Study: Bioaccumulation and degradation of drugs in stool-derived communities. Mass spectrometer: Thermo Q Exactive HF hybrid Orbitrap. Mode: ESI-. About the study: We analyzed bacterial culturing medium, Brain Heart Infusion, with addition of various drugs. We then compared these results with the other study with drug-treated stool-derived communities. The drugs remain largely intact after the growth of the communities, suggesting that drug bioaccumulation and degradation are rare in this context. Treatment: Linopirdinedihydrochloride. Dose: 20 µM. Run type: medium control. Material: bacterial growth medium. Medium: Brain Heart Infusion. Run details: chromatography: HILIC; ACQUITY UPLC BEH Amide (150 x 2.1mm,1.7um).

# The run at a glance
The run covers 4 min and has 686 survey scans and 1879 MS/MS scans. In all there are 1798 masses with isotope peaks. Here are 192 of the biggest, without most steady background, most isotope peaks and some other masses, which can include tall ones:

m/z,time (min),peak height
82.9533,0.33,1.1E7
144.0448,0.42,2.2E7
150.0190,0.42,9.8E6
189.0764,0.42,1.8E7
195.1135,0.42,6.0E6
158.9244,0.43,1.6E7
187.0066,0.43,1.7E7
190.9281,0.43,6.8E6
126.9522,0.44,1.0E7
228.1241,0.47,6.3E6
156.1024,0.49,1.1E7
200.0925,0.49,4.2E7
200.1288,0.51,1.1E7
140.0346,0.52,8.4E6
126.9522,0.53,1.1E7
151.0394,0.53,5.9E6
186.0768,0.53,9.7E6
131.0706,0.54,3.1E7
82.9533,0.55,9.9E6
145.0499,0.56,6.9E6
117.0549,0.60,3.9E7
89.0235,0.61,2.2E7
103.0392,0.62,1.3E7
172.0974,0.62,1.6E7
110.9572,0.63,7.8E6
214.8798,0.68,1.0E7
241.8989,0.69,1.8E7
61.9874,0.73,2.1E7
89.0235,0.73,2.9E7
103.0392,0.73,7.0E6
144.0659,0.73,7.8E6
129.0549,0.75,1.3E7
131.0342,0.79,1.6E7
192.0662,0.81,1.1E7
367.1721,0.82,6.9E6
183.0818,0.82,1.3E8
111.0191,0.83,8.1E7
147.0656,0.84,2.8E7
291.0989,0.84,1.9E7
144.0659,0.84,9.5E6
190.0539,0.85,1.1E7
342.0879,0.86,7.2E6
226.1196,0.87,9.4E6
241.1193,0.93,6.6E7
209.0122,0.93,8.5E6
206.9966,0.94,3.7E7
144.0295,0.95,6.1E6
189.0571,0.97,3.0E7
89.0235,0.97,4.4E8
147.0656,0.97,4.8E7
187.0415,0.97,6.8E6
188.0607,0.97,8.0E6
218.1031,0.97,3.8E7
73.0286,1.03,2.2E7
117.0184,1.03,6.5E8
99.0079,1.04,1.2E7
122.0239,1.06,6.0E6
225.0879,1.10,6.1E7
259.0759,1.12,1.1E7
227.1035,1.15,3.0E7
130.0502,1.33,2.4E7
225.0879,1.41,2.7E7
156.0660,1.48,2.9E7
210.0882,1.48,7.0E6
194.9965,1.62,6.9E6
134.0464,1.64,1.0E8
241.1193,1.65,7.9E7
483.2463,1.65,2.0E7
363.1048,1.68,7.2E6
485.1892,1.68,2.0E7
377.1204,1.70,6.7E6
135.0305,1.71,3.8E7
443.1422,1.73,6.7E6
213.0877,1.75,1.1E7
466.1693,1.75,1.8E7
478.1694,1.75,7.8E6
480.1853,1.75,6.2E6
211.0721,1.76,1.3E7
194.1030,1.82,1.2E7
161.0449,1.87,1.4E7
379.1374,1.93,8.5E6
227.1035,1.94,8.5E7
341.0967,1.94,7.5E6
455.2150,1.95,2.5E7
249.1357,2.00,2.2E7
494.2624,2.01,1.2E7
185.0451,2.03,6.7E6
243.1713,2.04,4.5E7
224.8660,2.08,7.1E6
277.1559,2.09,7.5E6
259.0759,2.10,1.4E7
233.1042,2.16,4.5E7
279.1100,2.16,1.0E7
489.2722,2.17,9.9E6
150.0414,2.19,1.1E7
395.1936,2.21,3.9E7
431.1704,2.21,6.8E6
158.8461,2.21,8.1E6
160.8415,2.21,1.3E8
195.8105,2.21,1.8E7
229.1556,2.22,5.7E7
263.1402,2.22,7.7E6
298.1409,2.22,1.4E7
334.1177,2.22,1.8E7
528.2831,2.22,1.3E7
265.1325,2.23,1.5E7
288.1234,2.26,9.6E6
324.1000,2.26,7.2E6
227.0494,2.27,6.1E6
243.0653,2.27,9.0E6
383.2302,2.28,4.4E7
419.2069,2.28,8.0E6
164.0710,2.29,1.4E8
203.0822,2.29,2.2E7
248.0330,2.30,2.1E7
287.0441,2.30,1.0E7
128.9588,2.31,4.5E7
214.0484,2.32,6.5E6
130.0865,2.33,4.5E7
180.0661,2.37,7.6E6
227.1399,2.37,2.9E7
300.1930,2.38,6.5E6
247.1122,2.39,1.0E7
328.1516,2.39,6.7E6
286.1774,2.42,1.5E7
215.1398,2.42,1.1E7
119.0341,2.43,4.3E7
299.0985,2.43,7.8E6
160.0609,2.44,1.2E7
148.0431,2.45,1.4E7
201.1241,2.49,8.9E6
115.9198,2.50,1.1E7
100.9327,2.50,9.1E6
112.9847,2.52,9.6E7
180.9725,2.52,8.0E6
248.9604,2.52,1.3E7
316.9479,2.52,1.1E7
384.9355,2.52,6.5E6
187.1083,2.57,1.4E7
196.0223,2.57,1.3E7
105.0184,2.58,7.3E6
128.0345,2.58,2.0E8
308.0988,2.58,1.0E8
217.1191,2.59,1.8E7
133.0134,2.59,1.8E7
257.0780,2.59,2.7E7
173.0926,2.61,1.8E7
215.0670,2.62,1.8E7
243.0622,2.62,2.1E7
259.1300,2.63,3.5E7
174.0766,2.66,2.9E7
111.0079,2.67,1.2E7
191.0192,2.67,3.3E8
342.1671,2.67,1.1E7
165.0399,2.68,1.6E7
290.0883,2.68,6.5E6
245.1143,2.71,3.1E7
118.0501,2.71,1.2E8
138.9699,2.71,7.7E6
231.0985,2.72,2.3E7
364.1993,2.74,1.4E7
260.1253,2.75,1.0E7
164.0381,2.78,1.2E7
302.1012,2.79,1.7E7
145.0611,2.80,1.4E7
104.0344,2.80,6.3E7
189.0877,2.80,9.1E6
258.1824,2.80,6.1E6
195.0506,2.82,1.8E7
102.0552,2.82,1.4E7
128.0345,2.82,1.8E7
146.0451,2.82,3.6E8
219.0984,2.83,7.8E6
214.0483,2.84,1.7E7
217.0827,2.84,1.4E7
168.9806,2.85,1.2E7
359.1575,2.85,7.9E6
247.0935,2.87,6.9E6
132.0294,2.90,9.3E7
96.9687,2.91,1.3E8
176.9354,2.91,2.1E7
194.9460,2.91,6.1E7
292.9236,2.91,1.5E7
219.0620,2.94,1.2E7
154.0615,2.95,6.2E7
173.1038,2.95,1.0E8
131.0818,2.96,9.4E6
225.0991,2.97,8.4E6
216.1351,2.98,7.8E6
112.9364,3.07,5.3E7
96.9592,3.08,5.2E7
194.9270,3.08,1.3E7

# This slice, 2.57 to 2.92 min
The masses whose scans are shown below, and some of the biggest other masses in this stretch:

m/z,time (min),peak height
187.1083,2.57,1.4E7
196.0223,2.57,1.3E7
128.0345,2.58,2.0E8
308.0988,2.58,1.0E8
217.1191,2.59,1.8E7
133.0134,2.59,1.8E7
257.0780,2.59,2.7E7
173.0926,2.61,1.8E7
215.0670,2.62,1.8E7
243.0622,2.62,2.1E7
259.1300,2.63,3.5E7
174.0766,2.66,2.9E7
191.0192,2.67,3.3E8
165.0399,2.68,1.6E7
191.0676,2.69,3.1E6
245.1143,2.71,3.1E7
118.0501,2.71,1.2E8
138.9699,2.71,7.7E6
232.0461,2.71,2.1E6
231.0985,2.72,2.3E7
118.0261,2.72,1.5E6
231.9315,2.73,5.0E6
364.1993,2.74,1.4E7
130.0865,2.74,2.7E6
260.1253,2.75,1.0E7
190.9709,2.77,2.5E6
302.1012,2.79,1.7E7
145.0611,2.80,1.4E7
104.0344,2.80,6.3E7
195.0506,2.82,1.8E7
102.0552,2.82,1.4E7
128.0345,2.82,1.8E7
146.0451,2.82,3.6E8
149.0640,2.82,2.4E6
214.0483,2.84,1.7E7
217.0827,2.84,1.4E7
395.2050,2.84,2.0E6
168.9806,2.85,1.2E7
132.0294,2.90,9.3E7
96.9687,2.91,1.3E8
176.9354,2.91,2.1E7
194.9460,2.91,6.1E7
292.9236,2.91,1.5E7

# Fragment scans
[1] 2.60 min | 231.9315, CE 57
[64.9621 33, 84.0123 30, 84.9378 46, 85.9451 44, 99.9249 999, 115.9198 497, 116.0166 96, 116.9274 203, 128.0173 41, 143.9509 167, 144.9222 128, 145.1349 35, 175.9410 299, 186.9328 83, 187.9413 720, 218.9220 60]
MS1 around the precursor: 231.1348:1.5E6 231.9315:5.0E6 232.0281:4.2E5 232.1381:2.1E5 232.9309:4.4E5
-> Likely inorganic or metal-containing ion. (p = 0.80)

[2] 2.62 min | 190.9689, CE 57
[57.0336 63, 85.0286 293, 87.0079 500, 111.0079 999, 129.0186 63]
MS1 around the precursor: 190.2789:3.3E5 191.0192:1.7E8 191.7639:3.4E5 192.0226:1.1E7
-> Best ion formula, uncertain: C2H7O6S2-. Another ion of the same compound would help confirm this. Much of the strong signal is not assigned to this ion. The spectrum may be mixed.

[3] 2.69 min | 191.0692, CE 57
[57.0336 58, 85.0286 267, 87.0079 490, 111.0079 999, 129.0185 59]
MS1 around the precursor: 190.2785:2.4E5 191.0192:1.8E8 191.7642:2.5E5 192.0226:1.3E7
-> Best ion formula, uncertain: C6H11N2O5-. (p = 0.80) The spectrum may be mixed.
Peak formulas, by exact mass:
- 129.0185: C5H5O4- (loss of CH6N2O)
- 111.0079: C5H3O3-
- 87.0079: C3H3O3- (loss of C3H8N2O2)
- 85.0286: C4H5O2- (loss of C2H6N2O3)
- 57.0336: C3H5O- (loss of C3H6N2O4)

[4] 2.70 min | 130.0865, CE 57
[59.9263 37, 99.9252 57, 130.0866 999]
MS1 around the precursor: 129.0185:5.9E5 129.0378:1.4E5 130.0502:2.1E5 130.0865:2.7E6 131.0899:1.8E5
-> Best ion formula, uncertain: C6H12NO2-. A better scan would help confirm this.

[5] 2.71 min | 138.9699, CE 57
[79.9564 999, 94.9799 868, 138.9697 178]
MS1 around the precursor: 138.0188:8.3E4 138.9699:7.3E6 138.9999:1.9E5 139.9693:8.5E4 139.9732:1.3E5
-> [M-H]- of C2H4O5S, probably Sulfoacetic acid, O=C(O)CS(=O)(=O)O. (p = 0.80). Likely class: Organic sulfonic acids and derivatives.
Structure candidates for C2H4O5S [M-H]-, most likely first:
- 0.80 Sulfoacetic acid, O=C(O)CS(=O)(=O)O
- 0.20 other
Peak formulas, by exact mass:
- 138.9697: precursor
- 94.9799: CH3O3S- (loss of CO2)

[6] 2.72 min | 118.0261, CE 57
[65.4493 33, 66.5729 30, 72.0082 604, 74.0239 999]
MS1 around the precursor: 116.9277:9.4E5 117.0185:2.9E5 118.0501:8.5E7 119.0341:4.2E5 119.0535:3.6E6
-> Best ion formula, uncertain: C2H4N3O3-. A better scan would help confirm this. The spectrum may be mixed.

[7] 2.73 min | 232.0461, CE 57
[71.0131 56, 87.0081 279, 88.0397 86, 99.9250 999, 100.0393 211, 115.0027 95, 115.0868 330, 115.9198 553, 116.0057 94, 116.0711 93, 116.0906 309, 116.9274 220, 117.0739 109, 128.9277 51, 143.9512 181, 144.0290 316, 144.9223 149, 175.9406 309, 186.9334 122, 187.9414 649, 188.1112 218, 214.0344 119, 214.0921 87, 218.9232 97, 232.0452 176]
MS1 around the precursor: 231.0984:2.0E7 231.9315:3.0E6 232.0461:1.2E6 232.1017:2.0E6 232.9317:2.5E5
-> Composition C8H10NO7-; not identified further. Much of the strong signal is not assigned to this ion. The spectrum may be mixed.

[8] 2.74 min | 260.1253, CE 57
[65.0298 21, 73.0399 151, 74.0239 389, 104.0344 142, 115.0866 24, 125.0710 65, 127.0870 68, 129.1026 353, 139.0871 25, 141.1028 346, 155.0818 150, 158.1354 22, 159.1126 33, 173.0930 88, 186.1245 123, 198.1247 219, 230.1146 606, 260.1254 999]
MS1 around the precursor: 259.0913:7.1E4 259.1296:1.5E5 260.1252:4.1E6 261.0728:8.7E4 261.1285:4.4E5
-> Losses from the precursor: CH2O to 230.1146, C2H2O3 to 186.1245. Formula candidates: C10H18N3O5-, score 0.86. The first would be C10H19N3O5 as [M-H]-. Under C10H18N3O5-: assigned ions: 230.1146 C9H16N3O4-, 198.1247 C9H16N3O2-, 186.1245 C8H16N3O2-, 173.0930 C7H13N2O3-, 159.1126 C7H15N2O2-, 155.0818 C7H11N2O2-, 141.1028 C7H13N2O-, 139.0871 C7H11N2O-, 129.1026 C6H13N2O-, 127.0870 C6H11N2O-, 125.0710 C6H9N2O-, 104.0344 C3H6NO3-, 74.0239 C2H4NO2-, 73.0399 C2H5N2O-.

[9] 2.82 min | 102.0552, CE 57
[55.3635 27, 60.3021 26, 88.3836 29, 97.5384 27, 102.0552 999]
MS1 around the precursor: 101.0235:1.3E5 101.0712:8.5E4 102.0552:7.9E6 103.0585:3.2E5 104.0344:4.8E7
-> Best ion formula, uncertain: C4H8NO2-. Possibly formed in the source.

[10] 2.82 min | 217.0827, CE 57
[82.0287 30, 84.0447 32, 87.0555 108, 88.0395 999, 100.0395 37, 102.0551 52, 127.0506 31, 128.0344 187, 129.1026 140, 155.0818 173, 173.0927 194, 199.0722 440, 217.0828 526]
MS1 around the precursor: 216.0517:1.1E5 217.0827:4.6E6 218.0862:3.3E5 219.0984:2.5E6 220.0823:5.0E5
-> [M-H]- of C8H14N2O5; probably Alanine glutamate, CC(N)C(=O)NC(CCC(=O)O)C(=O)O or a near isomer. (p = 0.76).
Peak formulas, by exact mass:
- 217.0828: precursor
- 199.0722: C8H11N2O4- (loss of H2O)
- 173.0927: C7H13N2O3- (loss of CO2)
- 155.0818: C7H11N2O2- (loss of CH2O3)
- 129.1026: C6H13N2O- (loss of C2O4)
- 128.0344: C5H6NO3- (loss of C3H7NO2)
- 102.0551: C4H8NO2- (loss of C4H5NO3)
- 88.0395: C3H6NO2- (loss of C5H7NO3)
- 87.0555: C3H7N2O- (loss of C5H6O4)

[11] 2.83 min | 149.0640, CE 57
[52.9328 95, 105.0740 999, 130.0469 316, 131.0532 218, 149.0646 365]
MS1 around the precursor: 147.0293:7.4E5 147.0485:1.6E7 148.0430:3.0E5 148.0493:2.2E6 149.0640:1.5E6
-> Best ion formula, uncertain: C6H13O2S-. A better scan would help confirm this. (p = 0.75).
Peak formulas, by exact mass:
- 149.0646: precursor
- 131.0532: C6H11OS- (loss of H2O)
- 105.0740: C5H13S- (loss of CO2)

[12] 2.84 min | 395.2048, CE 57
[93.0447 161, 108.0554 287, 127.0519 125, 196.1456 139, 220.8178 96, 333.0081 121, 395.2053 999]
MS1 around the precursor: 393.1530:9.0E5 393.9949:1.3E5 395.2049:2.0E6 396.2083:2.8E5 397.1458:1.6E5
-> Ion C17H27N6O5-, likely [M-H]- of C17H28N6O5; structure open. (p = 0.92). Likely class: Polypeptides. A better scan would help confirm this.
Structure candidates for C17H28N6O5 [M-H]-, most likely first:
- 0.06 CC(C)CC(NC(=O)C(N)Cc1cnc[nH]1)C(=O)NC(CCC(N)=O)C(=O)O
- 0.05 CCC(C)C(NC(=O)C(N)Cc1cnc[nH]1)C(=O)NC(CCC(N)=O)C(=O)O
- 0.89 other
Peak formulas, by exact mass:
- 395.2053: precursor
- 127.0519: C5H7N2O2-
- 108.0554: C5H6N3-
- 93.0447: C5H5N2-

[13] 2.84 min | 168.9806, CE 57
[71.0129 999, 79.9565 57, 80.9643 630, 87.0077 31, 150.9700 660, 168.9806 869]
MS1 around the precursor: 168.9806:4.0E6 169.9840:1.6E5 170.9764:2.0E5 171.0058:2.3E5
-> [M-H]- of C3H6O6S, probably 3-sulfolactic acid, O=C(O)C(O)CS(=O)(=O)O. (p = 0.77).
Structure candidates for C3H6O6S [M-H]-, most likely first:
- 0.77 3-sulfolactic acid, O=C(O)C(O)CS(=O)(=O)O
- 0.23 other
Peak formulas, by exact mass:
- 168.9806: precursor
- 150.9700: C3H3O5S- (loss of H2O)
- 80.9643: HO3S- (loss of C3H4O3)
- 71.0129: C3H3O2- (loss of H2O4S)

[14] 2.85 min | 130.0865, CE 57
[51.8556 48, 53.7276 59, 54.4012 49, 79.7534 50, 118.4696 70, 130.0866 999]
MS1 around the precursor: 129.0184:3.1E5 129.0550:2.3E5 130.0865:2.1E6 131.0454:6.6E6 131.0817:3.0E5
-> Best ion formula, uncertain: C6H12NO2-. A better scan would help confirm this.

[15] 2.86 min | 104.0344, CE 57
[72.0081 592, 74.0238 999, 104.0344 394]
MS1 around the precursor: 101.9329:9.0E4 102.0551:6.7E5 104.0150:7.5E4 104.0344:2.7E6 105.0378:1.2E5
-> [M-H]- of C3H7NO3, probably SERINE, NC(CO)C(=O)O. (p = 0.86). Likely class: Carboxylic acids and derivatives. A better scan would help confirm this.
Structure candidates for C3H7NO3 [M-H]-, most likely first:
- 0.86 SERINE, NC(CO)C(=O)O
- 0.14 other
Peak formulas, by exact mass:
- 104.0344: precursor
- 74.0238: C2H4NO2- glycinate
- 72.0081: C2H2NO2- (loss of CH4O)

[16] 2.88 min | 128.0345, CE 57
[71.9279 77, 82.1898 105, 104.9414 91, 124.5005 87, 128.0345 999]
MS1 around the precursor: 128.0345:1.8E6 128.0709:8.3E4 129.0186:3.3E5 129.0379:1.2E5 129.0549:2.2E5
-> Comes out with scan 10, which has this ion among its fragments, so it may be a piece formed before the scan. Going by this scan only: Composition C5H6NO3-; not identified further. A better scan would help confirm this.

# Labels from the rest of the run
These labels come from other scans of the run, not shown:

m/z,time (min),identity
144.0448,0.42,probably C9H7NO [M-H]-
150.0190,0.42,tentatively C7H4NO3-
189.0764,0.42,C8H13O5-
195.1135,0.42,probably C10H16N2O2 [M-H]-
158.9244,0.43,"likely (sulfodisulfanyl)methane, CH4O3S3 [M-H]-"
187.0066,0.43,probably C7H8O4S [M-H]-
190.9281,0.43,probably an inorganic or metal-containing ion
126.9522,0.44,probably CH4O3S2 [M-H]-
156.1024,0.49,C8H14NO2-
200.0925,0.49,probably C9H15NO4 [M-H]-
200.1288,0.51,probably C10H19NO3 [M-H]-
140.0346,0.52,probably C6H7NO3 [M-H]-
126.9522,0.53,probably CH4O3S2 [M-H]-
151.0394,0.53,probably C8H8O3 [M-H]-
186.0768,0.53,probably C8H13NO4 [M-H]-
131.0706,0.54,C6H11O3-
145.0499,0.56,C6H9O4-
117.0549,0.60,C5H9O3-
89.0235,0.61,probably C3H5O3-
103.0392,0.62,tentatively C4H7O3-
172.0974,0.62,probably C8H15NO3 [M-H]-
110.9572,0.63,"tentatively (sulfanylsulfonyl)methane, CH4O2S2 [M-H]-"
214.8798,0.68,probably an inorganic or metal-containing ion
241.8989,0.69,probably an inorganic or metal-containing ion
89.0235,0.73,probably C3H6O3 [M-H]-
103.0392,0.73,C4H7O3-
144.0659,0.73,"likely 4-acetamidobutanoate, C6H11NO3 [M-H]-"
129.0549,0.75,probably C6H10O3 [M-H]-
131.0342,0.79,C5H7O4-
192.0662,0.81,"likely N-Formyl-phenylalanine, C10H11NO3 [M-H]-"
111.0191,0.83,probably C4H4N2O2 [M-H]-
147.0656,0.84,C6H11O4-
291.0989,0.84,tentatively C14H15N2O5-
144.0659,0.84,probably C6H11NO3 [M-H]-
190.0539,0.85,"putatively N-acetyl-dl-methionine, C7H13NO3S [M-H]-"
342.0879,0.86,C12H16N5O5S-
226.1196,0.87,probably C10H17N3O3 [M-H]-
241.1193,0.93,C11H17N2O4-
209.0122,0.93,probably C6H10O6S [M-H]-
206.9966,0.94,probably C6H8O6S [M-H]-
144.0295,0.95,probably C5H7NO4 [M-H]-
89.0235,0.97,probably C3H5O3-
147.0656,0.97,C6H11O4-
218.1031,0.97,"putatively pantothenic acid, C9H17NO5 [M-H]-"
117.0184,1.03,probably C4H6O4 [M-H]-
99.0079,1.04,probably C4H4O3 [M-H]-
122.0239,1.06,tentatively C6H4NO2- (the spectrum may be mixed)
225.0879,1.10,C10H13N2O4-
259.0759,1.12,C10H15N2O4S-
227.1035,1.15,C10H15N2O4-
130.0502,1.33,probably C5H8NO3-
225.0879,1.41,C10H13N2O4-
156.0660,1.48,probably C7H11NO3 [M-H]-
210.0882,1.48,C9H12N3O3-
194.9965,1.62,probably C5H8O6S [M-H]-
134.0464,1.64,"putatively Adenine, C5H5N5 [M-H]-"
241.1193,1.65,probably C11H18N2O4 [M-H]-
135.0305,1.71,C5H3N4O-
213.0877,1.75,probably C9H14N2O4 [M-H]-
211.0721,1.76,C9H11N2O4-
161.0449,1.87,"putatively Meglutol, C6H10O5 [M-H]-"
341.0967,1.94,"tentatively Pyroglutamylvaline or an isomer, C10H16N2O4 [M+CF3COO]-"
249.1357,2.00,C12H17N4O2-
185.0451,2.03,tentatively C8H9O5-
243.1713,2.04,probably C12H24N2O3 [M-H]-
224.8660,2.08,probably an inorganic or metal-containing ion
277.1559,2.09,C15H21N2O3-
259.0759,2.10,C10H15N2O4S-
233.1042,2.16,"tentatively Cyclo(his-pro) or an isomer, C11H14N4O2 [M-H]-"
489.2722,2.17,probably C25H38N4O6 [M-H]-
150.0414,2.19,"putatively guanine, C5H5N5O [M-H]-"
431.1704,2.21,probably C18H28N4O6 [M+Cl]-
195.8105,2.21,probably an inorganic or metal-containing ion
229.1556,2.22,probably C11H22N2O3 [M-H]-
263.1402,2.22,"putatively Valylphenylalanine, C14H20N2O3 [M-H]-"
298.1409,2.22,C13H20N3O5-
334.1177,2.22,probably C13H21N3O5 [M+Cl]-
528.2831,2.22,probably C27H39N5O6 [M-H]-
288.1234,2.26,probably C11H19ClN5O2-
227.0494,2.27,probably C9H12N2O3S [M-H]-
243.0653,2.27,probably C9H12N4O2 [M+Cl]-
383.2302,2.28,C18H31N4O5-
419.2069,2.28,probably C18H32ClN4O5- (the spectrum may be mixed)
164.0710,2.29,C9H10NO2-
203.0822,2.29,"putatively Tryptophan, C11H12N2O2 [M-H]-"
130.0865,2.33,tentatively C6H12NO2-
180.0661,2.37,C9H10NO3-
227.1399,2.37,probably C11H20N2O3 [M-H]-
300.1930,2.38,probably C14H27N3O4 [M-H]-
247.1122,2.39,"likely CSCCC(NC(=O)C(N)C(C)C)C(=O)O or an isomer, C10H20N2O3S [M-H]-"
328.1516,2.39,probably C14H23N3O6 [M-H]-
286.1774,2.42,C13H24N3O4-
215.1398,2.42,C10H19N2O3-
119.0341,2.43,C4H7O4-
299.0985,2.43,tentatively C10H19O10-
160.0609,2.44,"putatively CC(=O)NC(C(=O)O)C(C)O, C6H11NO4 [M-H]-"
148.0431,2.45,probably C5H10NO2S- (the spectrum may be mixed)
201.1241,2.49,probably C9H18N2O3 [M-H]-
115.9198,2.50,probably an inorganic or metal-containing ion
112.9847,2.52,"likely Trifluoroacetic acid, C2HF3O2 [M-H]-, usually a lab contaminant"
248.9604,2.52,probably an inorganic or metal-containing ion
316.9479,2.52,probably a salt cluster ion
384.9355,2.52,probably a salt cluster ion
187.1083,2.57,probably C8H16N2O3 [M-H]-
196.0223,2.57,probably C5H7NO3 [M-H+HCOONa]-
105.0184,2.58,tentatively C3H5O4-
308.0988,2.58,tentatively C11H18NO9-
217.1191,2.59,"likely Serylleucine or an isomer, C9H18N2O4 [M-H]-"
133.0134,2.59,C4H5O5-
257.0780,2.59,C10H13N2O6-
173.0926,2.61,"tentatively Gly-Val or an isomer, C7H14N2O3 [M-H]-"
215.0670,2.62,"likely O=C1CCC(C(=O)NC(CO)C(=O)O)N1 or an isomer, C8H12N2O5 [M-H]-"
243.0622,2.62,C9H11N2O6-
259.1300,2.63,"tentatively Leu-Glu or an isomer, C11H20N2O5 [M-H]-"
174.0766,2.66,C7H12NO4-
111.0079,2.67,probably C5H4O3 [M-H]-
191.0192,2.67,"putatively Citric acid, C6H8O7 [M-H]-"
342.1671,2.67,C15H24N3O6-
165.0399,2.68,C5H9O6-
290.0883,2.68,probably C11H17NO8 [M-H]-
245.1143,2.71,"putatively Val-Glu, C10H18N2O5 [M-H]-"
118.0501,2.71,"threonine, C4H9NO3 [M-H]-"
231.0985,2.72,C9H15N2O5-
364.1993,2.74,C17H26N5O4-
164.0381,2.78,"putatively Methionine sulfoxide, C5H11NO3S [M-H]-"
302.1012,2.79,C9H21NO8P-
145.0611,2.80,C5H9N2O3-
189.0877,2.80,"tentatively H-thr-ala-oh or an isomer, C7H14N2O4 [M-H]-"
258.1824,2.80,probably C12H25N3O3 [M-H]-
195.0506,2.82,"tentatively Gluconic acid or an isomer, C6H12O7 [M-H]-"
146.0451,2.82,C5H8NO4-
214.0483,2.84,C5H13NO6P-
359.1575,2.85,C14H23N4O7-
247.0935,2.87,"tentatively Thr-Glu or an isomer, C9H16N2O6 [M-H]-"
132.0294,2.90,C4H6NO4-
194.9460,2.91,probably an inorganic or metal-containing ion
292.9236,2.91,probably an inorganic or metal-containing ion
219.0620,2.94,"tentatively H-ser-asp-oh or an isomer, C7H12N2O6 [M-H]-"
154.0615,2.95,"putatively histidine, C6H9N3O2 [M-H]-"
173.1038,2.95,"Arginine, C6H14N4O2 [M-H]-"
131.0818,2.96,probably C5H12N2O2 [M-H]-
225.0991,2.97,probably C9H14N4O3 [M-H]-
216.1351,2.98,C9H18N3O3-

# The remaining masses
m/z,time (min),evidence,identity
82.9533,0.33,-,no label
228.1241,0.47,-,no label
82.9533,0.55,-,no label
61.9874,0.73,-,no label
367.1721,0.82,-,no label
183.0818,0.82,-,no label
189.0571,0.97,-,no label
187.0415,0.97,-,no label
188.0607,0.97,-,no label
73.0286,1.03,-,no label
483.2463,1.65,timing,probably [2M-H]- of the molecule that gives 241.1193 (C11H18N2O4)
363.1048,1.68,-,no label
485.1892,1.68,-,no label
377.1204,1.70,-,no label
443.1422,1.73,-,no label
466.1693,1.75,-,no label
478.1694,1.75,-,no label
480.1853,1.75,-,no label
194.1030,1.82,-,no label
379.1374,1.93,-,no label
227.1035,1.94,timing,probably [M-H]- of the molecule that gives 341.0967 (tentatively Pyroglutamylvaline or an isomer)
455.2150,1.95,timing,probably [2M-H]- of the molecule that gives 341.0967 (tentatively Pyroglutamylvaline or an isomer)
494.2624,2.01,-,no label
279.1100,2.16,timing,probably [M+HCOO]- of the molecule that gives 233.1042 (tentatively Cyclo(his-pro) or an isomer)
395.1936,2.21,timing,probably [M-H]- of the molecule that gives 431.1704 (C18H28N4O6)
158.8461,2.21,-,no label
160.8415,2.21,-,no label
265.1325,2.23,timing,probably [M+Cl]- of the molecule that gives 229.1556 (C11H22N2O3)
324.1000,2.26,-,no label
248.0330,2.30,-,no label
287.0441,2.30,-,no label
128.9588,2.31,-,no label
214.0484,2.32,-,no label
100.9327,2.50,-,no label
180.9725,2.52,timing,"probably [M-H+HCOONa]- of the molecule that gives 112.9847 (likely Trifluoroacetic acid), usually a lab contaminant"
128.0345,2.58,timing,probably [M-H]- of the molecule that gives 196.0223 (C5H7NO3)
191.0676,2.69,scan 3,tentatively C6H11N2O5- (the spectrum may be mixed)
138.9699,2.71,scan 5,"likely Sulfoacetic acid, C2H4O5S [M-H]-"
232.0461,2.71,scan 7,probably C8H10NO7- (the spectrum may be mixed)
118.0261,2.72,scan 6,tentatively C2H4N3O3- (the spectrum may be mixed)
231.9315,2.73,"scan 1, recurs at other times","probably an inorganic or metal-containing ion (perhaps background, or a peak's tail)"
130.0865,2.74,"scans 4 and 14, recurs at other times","tentatively C6H12NO2- (perhaps background, or a peak's tail)"
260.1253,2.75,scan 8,no label
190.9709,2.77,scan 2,tentatively C2H7O6S2- (the spectrum may be mixed)
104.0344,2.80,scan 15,"likely SERINE, C3H7NO3 [M-H]-"
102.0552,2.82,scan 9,tentatively C4H8NO2-
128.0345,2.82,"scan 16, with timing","C5H6NO3-, probably an in-source fragment of the molecule that gives 217.0827 (likely Alanine glutamate or an isomer)"
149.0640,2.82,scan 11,tentatively C6H13O2S-
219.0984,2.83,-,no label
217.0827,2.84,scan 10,"likely Alanine glutamate or an isomer, C8H14N2O5 [M-H]-"
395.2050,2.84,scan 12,probably C17H28N6O5 [M-H]-
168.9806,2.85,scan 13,"likely 3-sulfolactic acid, C3H6O6S [M-H]-"
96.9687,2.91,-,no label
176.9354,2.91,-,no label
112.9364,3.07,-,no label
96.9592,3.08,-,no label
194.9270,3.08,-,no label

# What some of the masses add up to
- At 1.65 min, 2 masses probably come from one molecule, C11H18N2O4: 241.1193 [M-H]- and 483.2463 [2M-H]-.
- At 1.94 min, 3 masses probably come from one molecule, tentatively Pyroglutamylvaline or an isomer (C10H16N2O4): 341.0967 [M+CF3COO]-, 227.1035 [M-H]- and 455.2150 [2M-H]-.
- At 2.16 min, 2 masses probably come from one molecule, tentatively Cyclo(his-pro) or an isomer (C11H14N4O2): 233.1042 [M-H]- and 279.1100 [M+HCOO]-.
- At 2.21 min, 2 masses probably come from one molecule, C18H28N4O6: 431.1704 [M+Cl]- and 395.1936 [M-H]-.
- At 2.22 min, 2 masses probably come from one molecule, C11H22N2O3: 229.1556 [M-H]- and 265.1325 [M+Cl]-.
- At 2.52 min, 2 masses probably come from one molecule, likely Trifluoroacetic acid (C2HF3O2), usually a lab contaminant: 112.9847 [M-H]- and 180.9725 [M-H+HCOONa]-.
- At 2.57 min, 2 masses probably come from one molecule, C5H7NO3: 196.0223 [M-H+HCOONa]- and 128.0345 [M-H]-.
- At 2.84 min, 2 masses probably come from one molecule, likely Alanine glutamate or an isomer (C8H14N2O5): 217.0827 [M-H]- and 128.0345 fragment.